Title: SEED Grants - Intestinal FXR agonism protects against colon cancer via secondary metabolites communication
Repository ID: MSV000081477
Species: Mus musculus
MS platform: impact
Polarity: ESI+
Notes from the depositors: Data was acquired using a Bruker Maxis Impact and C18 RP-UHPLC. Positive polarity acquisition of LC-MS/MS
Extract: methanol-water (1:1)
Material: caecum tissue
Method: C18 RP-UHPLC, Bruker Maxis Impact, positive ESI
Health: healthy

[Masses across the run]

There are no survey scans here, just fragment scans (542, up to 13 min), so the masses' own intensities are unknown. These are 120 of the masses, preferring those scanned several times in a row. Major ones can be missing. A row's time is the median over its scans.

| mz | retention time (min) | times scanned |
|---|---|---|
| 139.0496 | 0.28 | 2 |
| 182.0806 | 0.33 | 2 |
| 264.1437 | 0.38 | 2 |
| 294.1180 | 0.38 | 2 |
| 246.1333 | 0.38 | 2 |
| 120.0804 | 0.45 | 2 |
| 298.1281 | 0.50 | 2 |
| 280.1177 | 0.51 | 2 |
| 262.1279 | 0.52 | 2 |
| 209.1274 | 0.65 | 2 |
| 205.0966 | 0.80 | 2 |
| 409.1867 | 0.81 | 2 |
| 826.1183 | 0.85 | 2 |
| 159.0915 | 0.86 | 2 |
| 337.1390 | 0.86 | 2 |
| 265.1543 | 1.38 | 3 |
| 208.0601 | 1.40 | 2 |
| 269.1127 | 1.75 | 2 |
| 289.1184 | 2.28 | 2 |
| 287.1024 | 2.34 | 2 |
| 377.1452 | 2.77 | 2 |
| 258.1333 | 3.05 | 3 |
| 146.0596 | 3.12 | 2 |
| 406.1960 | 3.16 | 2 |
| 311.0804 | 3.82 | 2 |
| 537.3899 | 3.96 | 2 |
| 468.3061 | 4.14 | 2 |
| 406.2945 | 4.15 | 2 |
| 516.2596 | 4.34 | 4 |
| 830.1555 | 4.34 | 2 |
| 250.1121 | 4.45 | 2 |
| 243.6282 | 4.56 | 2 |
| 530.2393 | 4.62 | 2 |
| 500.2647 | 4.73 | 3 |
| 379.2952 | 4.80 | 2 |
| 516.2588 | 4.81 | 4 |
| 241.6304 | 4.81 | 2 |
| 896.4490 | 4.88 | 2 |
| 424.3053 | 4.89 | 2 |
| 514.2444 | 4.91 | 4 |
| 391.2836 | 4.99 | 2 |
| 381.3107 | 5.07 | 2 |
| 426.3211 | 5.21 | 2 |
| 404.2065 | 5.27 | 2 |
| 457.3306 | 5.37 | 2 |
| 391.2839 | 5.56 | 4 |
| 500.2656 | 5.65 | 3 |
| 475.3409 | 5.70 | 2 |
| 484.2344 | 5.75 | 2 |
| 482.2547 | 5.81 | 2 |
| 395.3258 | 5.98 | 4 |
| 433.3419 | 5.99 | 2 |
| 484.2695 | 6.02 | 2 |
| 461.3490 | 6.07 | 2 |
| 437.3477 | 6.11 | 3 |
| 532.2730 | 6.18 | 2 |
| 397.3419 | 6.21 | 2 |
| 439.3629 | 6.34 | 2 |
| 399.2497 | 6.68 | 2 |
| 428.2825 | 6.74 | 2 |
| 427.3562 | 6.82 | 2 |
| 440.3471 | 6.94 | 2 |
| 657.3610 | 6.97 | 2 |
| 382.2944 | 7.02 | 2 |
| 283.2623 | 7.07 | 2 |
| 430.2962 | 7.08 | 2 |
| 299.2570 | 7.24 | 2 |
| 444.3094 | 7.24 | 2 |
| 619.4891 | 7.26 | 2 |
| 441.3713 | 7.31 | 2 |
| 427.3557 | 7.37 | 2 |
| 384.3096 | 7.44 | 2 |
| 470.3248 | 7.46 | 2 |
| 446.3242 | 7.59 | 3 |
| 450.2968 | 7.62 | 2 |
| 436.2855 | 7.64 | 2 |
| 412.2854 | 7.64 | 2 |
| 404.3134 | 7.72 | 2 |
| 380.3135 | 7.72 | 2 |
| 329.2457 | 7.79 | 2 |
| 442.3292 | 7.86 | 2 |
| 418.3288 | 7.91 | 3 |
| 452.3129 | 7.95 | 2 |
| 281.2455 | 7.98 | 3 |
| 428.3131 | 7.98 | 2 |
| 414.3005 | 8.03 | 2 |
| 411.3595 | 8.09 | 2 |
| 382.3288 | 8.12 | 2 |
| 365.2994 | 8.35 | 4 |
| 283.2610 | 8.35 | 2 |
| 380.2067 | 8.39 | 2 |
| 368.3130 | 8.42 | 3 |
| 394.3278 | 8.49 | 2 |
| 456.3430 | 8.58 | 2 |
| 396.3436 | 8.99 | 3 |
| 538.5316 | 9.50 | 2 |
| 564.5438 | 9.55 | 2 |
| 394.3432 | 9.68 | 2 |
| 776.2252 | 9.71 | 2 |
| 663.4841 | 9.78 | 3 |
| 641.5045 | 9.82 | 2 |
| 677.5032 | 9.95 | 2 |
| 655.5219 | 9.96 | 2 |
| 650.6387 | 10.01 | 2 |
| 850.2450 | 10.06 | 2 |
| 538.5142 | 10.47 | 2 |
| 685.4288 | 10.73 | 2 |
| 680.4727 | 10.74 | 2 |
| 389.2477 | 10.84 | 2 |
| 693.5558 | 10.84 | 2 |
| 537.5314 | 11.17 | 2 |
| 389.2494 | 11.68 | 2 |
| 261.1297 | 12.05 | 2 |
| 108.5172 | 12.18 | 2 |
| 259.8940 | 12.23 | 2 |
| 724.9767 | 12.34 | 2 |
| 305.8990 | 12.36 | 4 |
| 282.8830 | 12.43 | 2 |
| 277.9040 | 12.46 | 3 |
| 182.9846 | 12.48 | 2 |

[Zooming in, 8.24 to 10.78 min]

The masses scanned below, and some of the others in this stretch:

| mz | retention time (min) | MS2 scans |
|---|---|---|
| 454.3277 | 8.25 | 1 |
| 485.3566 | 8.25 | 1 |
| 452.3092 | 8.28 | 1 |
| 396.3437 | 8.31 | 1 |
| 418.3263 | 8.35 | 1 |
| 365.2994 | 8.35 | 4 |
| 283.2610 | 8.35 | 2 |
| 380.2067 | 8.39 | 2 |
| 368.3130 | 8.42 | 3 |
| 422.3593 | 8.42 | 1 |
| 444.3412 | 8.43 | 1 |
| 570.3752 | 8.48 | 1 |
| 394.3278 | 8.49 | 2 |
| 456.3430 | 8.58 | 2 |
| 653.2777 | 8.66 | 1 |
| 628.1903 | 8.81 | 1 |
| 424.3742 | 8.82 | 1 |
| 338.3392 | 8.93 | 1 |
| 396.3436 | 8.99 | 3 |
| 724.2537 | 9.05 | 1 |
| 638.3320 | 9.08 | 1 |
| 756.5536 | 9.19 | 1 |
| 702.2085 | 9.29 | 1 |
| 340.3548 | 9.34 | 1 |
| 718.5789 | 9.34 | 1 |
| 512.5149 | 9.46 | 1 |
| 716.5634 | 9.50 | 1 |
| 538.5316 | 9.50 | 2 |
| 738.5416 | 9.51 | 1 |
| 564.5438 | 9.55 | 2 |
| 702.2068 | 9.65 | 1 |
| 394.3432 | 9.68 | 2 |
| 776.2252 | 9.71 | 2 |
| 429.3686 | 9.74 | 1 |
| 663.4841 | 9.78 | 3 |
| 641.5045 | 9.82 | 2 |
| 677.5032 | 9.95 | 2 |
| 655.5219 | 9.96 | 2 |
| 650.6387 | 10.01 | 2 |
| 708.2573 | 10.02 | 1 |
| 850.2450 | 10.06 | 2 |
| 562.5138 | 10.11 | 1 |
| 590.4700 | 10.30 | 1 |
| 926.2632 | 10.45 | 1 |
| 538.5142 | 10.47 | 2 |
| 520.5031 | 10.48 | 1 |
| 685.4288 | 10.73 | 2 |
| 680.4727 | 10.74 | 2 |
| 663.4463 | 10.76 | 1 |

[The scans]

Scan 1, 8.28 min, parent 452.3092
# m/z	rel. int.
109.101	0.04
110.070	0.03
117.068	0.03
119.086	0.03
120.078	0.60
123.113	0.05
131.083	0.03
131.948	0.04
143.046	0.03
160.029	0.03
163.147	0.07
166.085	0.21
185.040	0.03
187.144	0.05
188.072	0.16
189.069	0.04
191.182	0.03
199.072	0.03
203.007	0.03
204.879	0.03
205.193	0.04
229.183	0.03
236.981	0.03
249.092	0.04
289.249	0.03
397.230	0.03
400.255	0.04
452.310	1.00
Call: Best ion formula, uncertain: C27H43NNaO3+. Another ion of the same compound would help confirm this. Confidence 0.81.
Assigned peaks:
  109.101 = C8H13+
  120.078 = C6H11NNa+
  143.046 = C8H8NaO+
  163.147 = C12H19+
  166.085 = C9H12NO2+
  189.069 = C15H9+
  199.072 = C11H12NaO2+
  289.249 = C18H34NaO+ (loss of C9H9NO2)
  452.310 = C27H43NNaO3+ (precursor)

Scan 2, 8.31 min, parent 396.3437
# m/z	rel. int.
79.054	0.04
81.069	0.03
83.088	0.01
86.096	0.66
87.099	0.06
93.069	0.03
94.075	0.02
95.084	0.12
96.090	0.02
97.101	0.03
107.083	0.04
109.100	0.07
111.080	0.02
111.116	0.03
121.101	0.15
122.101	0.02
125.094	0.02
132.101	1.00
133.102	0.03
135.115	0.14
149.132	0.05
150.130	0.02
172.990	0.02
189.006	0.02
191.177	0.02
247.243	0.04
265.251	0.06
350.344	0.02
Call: A weak lead: FA 18:1 amide of leucine, C24H45NO3, [M+H]+. Confidence 0.65.
Assigned peaks:
  86.096 = C5H12N+
  95.084 = C7H11+
  109.100 = C8H13+
  121.101 = C9H13+
  132.101 = C6H14NO2+
  135.115 = C10H15+
  149.132 = C11H17+
  265.251 = C18H33O+ (loss of C6H13NO2)

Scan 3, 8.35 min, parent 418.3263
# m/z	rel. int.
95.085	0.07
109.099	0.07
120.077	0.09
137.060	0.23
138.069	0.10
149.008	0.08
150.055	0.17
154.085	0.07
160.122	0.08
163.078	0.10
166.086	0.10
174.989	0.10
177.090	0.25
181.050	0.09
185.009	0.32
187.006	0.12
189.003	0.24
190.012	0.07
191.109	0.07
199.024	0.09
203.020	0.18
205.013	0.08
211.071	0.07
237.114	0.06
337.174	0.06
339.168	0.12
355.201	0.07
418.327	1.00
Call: Elutes with scan 2, and together they fit one molecule, C24H45NO3, as [M+H]+ there and [M+Na]+ here. That would make the ion C24H45NNaO3+.

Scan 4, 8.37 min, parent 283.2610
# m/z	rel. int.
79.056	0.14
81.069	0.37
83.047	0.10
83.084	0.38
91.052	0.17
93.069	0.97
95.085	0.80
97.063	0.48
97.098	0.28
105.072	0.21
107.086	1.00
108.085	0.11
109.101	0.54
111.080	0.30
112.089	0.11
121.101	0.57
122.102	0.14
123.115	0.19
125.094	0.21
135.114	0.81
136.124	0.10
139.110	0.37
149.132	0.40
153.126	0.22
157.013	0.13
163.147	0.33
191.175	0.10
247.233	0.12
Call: C18H35O2+; most likely C18H34O2 as [M+H]+. No structure assigned. Confidence 0.86. Class: Fatty Acyls.
Assigned peaks:
  81.069 = C6H9+
  83.084 = C6H11+
  93.069 = C7H9+
  95.085 = C7H11+ (loss of C11H24O2)
  107.086 = C8H11+
  109.101 = C8H13+ (loss of C10H22O2)
  111.080 = C7H11O+ (loss of C11H24O)
  121.101 = C9H13+
  123.115 = C9H15+ (loss of C9H20O2)
  125.094 = C8H13O+ (loss of C10H22O)
  139.110 = C9H15O+ (loss of C9H20O)
  149.132 = C11H17+
  153.126 = C10H17O+ (loss of C8H18O)

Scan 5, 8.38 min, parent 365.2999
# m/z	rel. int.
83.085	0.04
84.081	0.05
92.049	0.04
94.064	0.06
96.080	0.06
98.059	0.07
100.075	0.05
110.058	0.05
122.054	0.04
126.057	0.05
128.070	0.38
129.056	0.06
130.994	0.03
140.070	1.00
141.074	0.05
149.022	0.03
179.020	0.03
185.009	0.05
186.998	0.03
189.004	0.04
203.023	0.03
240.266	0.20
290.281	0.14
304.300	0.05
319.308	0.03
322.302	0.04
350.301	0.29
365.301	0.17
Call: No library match. Tentative formulas, best first: C18H41N2O5+, score 0.13. Small ions: 96.080 C6H10N+.

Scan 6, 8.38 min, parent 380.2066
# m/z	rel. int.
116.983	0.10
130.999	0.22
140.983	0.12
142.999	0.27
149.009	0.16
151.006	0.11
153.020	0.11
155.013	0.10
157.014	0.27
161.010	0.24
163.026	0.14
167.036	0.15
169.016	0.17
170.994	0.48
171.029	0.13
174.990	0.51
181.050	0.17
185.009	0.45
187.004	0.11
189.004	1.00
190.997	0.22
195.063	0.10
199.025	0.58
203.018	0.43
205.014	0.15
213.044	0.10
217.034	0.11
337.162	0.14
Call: Likely metal adduct ion. Confidence 0.60.

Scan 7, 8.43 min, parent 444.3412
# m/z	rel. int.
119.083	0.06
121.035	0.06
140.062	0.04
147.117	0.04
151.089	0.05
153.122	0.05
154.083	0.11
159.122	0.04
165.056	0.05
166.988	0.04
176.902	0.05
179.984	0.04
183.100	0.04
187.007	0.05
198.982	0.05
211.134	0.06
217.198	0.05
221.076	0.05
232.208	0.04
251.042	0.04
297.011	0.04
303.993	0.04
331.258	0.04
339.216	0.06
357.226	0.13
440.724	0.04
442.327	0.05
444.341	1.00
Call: Best ion formula, uncertain: C26H47NNaO3+. Another ion of the same compound would help confirm this.

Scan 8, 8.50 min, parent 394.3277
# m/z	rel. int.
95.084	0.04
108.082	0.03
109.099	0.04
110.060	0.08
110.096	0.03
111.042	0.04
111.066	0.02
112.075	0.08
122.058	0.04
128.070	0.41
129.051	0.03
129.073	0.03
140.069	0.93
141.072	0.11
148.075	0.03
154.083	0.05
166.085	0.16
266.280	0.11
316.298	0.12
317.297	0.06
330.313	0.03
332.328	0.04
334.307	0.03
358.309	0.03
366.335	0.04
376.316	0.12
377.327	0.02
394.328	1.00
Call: Ion formula C24H44NO3+; adduct and structure open.

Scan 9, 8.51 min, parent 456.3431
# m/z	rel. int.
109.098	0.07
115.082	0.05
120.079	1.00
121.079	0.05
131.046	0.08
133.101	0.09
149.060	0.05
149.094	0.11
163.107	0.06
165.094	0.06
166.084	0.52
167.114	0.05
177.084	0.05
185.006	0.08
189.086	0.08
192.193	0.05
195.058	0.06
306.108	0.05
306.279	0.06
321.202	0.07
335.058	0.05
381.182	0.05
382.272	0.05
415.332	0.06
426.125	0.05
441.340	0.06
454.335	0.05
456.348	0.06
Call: Best ion formula, uncertain: C29H46NO3+. Confidence 0.64.
Assigned peaks:
  120.079 = C8H10N+
  133.101 = C10H13+
  149.060 = C9H9O2+
  166.084 = C9H12NO2+
  306.279 = C20H36NO+ (loss of C9H10O2)
  382.272 = C25H36NO2+ (loss of C4H10O)
  456.348 = C29H46NO3+ (precursor)

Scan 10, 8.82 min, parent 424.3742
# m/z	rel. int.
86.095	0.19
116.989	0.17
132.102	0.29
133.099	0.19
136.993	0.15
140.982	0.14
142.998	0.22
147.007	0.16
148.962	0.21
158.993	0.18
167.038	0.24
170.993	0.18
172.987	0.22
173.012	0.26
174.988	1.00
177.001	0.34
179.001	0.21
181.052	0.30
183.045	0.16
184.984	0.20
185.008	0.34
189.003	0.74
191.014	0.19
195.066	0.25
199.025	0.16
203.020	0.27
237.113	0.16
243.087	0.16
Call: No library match. Formula: undetermined. Small ions: 142.998 C5H3O5+, 132.102 C6H14NO2+, 86.095 C5H12N+.

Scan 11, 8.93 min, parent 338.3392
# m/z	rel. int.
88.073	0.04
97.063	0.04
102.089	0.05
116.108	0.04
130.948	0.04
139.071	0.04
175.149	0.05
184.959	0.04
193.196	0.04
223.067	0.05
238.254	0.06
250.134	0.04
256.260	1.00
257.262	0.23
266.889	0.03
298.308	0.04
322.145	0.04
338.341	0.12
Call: Ion formula C22H44NO+; adduct and structure open. This scan alone may not settle the call. Much of the strong signal is not assigned to this ion.

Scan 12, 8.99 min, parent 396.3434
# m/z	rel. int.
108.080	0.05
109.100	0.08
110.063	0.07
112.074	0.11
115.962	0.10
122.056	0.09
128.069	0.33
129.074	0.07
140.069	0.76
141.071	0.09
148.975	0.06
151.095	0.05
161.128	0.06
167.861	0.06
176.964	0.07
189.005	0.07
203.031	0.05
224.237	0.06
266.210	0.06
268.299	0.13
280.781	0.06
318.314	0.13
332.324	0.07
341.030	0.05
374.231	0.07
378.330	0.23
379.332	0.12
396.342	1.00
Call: Ion formula C24H46NO3+; adduct and structure open. This scan alone may not settle the call. Confidence 0.90.
Assigned peaks:
  108.080 = C7H10N+
  109.100 = C8H13+
  128.069 = C6H10NO2+
  140.069 = C7H10NO2+
  224.237 = C15H30N+ (loss of C9H16O3)
  266.210 = C16H28NO2+ (loss of C8H18O)
  268.299 = C18H38N+ (loss of C6H8O3)
  318.314 = C22H40N+ (loss of C2H6O3)
  396.342 = C24H46NO3+ (precursor)
Ranked candidates:
  1-(2-hydroxyethyl)-3-octadecylpyrrole-2,5-diol, CCCCCCCCCCCCCCCCCCc1cc(O)n(CCO)c1O as [M+H]+: 13%
  5beta-Cholane-3alpha,7alpha,12alpha-triol, CCCC(C)C1CCC2C3C(O)CC4CC(O)CCC4(C)C3CC(O)C12C as [M+NH4]+: 3%
  other: 84%

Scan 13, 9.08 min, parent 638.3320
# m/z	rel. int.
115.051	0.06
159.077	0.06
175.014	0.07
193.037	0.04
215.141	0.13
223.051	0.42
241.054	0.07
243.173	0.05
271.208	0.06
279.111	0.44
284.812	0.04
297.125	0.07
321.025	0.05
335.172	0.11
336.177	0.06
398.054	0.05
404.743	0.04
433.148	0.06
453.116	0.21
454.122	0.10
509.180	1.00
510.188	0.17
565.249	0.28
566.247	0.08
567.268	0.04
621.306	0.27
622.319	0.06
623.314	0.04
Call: Tentatively CC(C)(C)c1ccc(OP2OCC3(CO2)COP(=O)(Oc2ccc(C(C)(C)C)cc2C(C)(C)C)OC3)c(C(C)(C)C)c1 (C33H50O7P2, [M+NH4]+). Confidence 0.52.
Assigned peaks:
  175.014 = C6H8O4P+
  215.141 = C15H19O+
  223.051 = C11H12O3P+
  243.173 = C17H23O+
  335.172 = C12H33O6P2+
  398.054 = C16H18NO7P2+
  509.180 = C25H35O7P2+ (loss of C8H19N)
  565.249 = C29H43O7P2+ (loss of C4H11N)
  621.306 = C33H51O7P2+ (loss of NH3)
Ranked candidates for C33H50O7P2 [M+NH4]+:
  CC(C)(C)c1ccc(OP2OCC3(CO2)COP(=O)(Oc2ccc(C(C)(C)C)cc2C(C)(C)C)OC3)c(C(C)(C)C)c1: 52%
  other: 48%

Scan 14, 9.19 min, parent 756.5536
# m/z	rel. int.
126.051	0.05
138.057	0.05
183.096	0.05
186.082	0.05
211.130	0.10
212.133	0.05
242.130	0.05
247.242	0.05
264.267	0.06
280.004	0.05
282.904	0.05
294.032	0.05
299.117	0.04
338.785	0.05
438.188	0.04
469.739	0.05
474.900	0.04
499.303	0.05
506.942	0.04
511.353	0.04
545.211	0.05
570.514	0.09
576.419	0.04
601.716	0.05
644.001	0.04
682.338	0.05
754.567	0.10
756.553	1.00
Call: Best ion formula, uncertain: C42H79NO8P+. This scan alone may not settle the call.

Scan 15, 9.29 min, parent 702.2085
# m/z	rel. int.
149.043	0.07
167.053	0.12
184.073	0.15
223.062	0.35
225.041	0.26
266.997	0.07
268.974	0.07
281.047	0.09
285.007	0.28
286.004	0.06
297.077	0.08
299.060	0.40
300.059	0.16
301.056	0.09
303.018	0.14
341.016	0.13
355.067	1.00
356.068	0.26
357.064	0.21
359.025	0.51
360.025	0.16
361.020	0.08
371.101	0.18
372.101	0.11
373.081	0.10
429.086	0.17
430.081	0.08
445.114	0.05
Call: Likely siloxane background ion. Confidence 0.95.

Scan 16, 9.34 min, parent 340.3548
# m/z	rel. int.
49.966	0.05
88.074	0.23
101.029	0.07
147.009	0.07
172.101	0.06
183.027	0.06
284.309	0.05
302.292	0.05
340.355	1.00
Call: Best ion formula, uncertain: C22H46NO+. This scan alone may not settle the call.

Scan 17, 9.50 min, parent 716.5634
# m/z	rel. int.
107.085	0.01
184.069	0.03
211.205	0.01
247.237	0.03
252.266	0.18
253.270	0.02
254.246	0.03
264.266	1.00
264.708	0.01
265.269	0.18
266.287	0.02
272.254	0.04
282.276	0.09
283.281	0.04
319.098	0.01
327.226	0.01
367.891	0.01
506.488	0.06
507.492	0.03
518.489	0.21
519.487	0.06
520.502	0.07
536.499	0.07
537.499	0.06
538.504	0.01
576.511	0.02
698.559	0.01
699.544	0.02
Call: Likely the lipid HexCer 34:1;O3 (C40H77NO9, [M+H]+). Confidence 0.71.
Assigned peaks:
  252.266 = C17H34N+
  264.266 = C18H34N+
  282.276 = C18H36NO+
  506.488 = C33H64NO2+
  518.489 = C34H64NO2+ (loss of C6H14O7)
  519.487 = C38H63+
  536.499 = C34H66NO3+ (loss of C6H12O6)
  537.499 = C38H65O+

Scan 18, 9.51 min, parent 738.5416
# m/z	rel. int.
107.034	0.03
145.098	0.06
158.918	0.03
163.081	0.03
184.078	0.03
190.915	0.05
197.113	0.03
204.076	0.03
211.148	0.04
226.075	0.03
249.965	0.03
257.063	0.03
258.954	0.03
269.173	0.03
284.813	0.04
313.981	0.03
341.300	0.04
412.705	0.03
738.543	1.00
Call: Elutes with scan 17, and the two masses fit one molecule, C40H77NO9, as [M+H]+ there and [M+Na]+ here. Going by this scan only: Best ion formula, uncertain: C42H77NO7P+. This scan alone may not settle the call.

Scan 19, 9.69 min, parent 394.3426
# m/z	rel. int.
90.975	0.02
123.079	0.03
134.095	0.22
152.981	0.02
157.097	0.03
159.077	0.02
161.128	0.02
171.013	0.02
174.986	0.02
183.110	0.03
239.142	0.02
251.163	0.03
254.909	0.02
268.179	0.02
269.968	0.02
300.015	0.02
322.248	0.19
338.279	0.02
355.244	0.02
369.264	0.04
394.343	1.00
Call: Ion formula C28H44N+; adduct and structure open. This scan alone may not settle the call.

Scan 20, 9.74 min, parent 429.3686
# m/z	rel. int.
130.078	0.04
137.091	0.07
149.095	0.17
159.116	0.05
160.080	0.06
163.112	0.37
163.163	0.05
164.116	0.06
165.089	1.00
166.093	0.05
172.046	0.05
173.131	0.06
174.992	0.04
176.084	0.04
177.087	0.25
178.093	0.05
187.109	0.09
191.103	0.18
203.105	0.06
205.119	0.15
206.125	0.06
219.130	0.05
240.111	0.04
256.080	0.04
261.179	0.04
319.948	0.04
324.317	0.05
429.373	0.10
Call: Best ion formula, uncertain: C29H49O2+. Much of the strong signal is not assigned to this ion.

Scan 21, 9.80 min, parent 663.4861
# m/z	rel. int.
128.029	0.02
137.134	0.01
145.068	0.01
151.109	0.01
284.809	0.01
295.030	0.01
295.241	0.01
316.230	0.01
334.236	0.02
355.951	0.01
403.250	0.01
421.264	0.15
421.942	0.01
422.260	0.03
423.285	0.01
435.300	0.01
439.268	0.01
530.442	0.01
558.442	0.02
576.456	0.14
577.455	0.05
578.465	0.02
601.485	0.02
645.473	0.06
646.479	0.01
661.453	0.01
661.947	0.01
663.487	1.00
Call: Tentatively Topostin D (D640), CCCCCCCCCCCCCC(CC(=O)NCC(=O)NC(CO)C(=O)O)OC(=O)CCCCCCCCCCCC(C)C or a related isomer (C36H68N2O7, [M+Na]+). Confidence 0.52.
Assigned peaks:
  151.109 = C8H16NaO+
  295.241 = C22H31+
  421.264 = C21H38N2NaO5+
  423.285 = C23H39N2O5+
  558.442 = C33H61NNaO4+ (loss of C3H7NO3)
  601.485 = C35H66N2NaO4+ (loss of CH2O3)
  663.487 = C36H68N2NaO7+ (precursor)

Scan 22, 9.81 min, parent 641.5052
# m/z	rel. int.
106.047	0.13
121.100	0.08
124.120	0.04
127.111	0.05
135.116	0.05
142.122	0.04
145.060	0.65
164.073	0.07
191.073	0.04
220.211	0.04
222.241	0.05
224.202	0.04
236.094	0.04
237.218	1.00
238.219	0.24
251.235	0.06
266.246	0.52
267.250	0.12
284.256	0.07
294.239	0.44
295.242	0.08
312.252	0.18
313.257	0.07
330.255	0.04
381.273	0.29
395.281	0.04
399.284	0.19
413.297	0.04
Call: Appears at about the same time as scan 21, and together they fit one molecule, C36H68N2O7, as [M+Na]+ there and [M+H]+ here. That would make the ion C36H69N2O7+.
Assigned peaks:
  121.100 = C9H13+
  127.111 = C8H15O+
  135.116 = C10H15+
  142.122 = C8H16NO+
  145.060 = C5H9N2O3+
  237.218 = C16H29O+
  251.235 = C17H31O+
  266.246 = C17H32NO+
  284.256 = C17H34NO2+
  312.252 = C18H34NO3+
  381.273 = C21H37N2O4+
  399.284 = C21H39N2O5+
  413.297 = C22H41N2O5+
Ranked candidates for C36H68N2O7 [M+H]+:
  CC(C)CCCCCCCCCCCC(=O)OC(CCCCCCCCCCC(C)C)CC(=O)NCC(=O)NC(CO)C(=O)O: 9%
  Topostin D (D640), CCCCCCCCCCCCCC(CC(=O)NCC(=O)NC(CO)C(=O)O)OC(=O)CCCCCCCCCCCC(C)C: 9%
  NAGlySer 15:0/16:0, CCCCCCCCCCCCCCC(=O)OC(CCCCCCCC)CCCCCCC(=O)NCC(=O)NC(CO)C(=O)O: 5%
  other: 77%

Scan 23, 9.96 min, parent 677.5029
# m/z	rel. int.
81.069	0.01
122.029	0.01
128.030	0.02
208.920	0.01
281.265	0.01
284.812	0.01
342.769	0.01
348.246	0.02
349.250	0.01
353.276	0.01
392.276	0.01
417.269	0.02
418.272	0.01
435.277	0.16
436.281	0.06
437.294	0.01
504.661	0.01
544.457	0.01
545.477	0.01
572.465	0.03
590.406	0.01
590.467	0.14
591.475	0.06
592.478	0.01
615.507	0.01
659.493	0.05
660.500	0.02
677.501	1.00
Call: C37H70N2NaO7+; most likely C37H70N2O7 as [M+Na]+. No structure assigned. Confidence 0.98. Class: Carboxylic acids and derivatives.
Assigned peaks:
  417.269 = C22H38N2NaO4+
  437.294 = C22H42N2NaO5+
  544.457 = C31H62NO6+ (loss of C6H8NNaO)
  591.475 = C35H63N2O5+
  615.507 = C36H68N2NaO4+ (loss of CH2O3)
  659.493 = C37H68N2NaO6+ (loss of H2O)
  677.501 = C37H70N2NaO7+ (precursor)
Ranked candidates for C37H70N2O7 [M+Na]+:
  CC(C)CCCCCCCCCCCC(=O)OC(CCCCCCCCCCCC(C)C)CC(=O)NCC(=O)NC(CO)C(=O)O: 48%
  NAGlySer 15:0/17:0, CCCCCCCCCCCCCCC(=O)OC(CCCCCCCC)CCCCCCCC(=O)NCC(=O)NC(CO)C(=O)O: 7%
  CCCC(C)CCCCCCCCCC(CC(=O)NCC(=O)NC(CO)C(=O)O)OC(=O)CCCCCCCCCCCC(C)C: 5%
  other: 40%

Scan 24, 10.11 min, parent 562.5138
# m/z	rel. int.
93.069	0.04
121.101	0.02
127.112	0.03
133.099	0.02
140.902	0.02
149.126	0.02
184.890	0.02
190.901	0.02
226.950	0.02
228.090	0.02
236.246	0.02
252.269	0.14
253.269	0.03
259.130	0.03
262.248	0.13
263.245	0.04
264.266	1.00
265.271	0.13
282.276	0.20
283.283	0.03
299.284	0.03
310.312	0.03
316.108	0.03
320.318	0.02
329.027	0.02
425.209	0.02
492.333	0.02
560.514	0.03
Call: A weak lead: Cer 36:3;O2, C36H67NO3, [M+H]+. Confidence 0.55.
Assigned peaks:
  252.269 = C17H34N+
  264.266 = C18H34N+
  282.276 = C18H36NO+

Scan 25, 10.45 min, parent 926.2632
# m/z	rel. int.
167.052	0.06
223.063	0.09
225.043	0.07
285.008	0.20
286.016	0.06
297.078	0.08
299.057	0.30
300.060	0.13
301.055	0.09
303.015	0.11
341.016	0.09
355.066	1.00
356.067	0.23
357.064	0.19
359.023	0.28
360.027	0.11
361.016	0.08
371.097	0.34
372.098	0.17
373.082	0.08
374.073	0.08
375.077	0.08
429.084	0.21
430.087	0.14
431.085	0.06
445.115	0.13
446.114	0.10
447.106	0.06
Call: Likely siloxane background ion. Confidence 0.95.

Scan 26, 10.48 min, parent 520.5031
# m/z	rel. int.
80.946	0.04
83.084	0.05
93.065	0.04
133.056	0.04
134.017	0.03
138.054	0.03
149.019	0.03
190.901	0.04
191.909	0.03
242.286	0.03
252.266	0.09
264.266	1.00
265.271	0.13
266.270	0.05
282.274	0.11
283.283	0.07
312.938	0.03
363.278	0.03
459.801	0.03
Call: Best ion formula, uncertain: C34H66NO2+. Another ion of the same compound would help confirm this. Confidence 0.63.
Assigned peaks:
  83.084 = C6H11+
  252.266 = C17H34N+
  264.266 = C18H34N+

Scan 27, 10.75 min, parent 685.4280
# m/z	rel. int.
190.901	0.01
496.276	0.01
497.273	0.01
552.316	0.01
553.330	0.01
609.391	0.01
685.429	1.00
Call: Best ion formula, uncertain: C42H63NaO4P+. Another ion of the same compound would help confirm this.

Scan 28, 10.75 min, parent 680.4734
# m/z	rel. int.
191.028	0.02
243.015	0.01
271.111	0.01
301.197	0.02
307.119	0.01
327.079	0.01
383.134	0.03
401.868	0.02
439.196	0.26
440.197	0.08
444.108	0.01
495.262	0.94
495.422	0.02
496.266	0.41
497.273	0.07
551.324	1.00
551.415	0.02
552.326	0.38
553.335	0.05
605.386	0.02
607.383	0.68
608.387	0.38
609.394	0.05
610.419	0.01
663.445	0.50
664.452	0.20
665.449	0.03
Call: Best ion formula, uncertain: C42H67NO4P+. Confidence 0.86. Class: Organic phosphoric acids and derivatives.
Assigned peaks:
  495.262 = C30H40O4P+ (loss of C12H27N)
  551.324 = C34H48O4P+ (loss of C8H19N)
  608.387 = C37H55NO4P+ (loss of C5H12)

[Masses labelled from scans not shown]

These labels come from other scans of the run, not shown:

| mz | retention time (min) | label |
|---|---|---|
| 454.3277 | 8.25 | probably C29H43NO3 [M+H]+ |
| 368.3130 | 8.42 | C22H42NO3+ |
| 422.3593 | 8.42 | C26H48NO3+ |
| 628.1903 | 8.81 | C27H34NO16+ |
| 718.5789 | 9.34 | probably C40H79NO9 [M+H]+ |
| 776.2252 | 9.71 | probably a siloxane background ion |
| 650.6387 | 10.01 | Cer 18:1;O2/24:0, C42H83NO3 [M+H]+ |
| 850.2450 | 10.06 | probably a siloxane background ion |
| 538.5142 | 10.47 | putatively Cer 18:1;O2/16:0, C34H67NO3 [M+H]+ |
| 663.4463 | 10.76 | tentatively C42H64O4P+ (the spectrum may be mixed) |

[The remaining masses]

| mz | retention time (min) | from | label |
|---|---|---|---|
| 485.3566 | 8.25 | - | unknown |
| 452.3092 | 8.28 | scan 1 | tentatively C27H43NNaO3+ |
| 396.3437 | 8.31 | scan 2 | tentatively FA 18:1 amide of leucine, C24H45NO3 [M+H]+ |
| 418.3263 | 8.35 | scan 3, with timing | probably [M+Na]+ of the molecule that gives 396.3437 (tentatively FA 18:1 amide of leucine) |
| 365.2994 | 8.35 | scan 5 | unknown |
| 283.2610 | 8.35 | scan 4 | probably C18H34O2 [M+H]+ |
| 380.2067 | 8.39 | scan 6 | probably a metal adduct ion |
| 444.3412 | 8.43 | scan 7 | tentatively C26H47NNaO3+ |
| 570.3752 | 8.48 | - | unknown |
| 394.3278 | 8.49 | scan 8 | probably C24H44NO3+ |
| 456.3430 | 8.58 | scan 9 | tentatively C29H46NO3+ |
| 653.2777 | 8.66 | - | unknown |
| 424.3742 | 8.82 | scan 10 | unknown |
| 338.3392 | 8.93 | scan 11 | probably C22H44NO+ (the spectrum may be mixed) |
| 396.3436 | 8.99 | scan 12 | probably C24H46NO3+ |
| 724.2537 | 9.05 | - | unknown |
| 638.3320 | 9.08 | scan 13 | tentatively CC(C)(C)c1ccc(OP2OCC3(CO2)COP(=O)(Oc2ccc(C(C)(C)C)cc2C(C)(C)C)OC3)c(C(C)(C)C)c1, C33H50O7P2 [M+NH4]+, usually a lab contaminant |
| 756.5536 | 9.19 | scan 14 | tentatively C42H79NO8P+ |
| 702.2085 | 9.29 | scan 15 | probably a siloxane background ion |
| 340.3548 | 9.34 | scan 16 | tentatively C22H46NO+ |
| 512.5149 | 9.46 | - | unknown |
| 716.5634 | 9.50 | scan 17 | likely HexCer 34:1;O3, C40H77NO9 [M+H]+ |
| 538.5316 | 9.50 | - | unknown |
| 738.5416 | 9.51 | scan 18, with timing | tentatively C42H77NO7P+, though it may just be [M+Na]+ of the molecule that gives 716.5634 (likely HexCer 34:1;O3) |
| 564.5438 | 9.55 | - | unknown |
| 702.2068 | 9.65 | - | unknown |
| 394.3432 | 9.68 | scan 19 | probably C28H44N+ |
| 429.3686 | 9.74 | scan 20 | tentatively C29H49O2+ (the spectrum may be mixed) |
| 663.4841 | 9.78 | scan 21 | tentatively Topostin D (D640) or an isomer, C36H68N2O7 [M+Na]+ |
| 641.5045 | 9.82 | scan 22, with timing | probably [M+H]+ of the molecule that gives 663.4841 (tentatively Topostin D (D640) or an isomer) |
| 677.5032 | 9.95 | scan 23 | probably C37H70N2O7 [M+Na]+ |
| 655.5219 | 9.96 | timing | probably [M+H]+ of the molecule that gives 677.5032 (C37H70N2O7) |
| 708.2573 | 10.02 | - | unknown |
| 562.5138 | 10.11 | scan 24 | tentatively Cer 36:3;O2, C36H67NO3 [M+H]+ |
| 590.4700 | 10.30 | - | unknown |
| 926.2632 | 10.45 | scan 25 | probably a siloxane background ion |
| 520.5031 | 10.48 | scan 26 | tentatively C34H66NO2+ |
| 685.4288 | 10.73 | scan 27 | tentatively C42H63NaO4P+ |
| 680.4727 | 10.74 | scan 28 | tentatively C42H67NO4P+ |

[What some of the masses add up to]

- At 8.31 min, 2 masses probably come from one molecule, tentatively FA 18:1 amide of leucine (C24H45NO3): 396.3437 [M+H]+ and 418.3263 [M+Na]+.
- At 9.78 min, 2 masses probably come from one molecule, tentatively Topostin D (D640) or an isomer (C36H68N2O7): 663.4841 [M+Na]+ and 641.5045 [M+H]+.
- At 9.95 min, 2 masses probably come from one molecule, C37H70N2O7: 677.5032 [M+Na]+ and 655.5219 [M+H]+.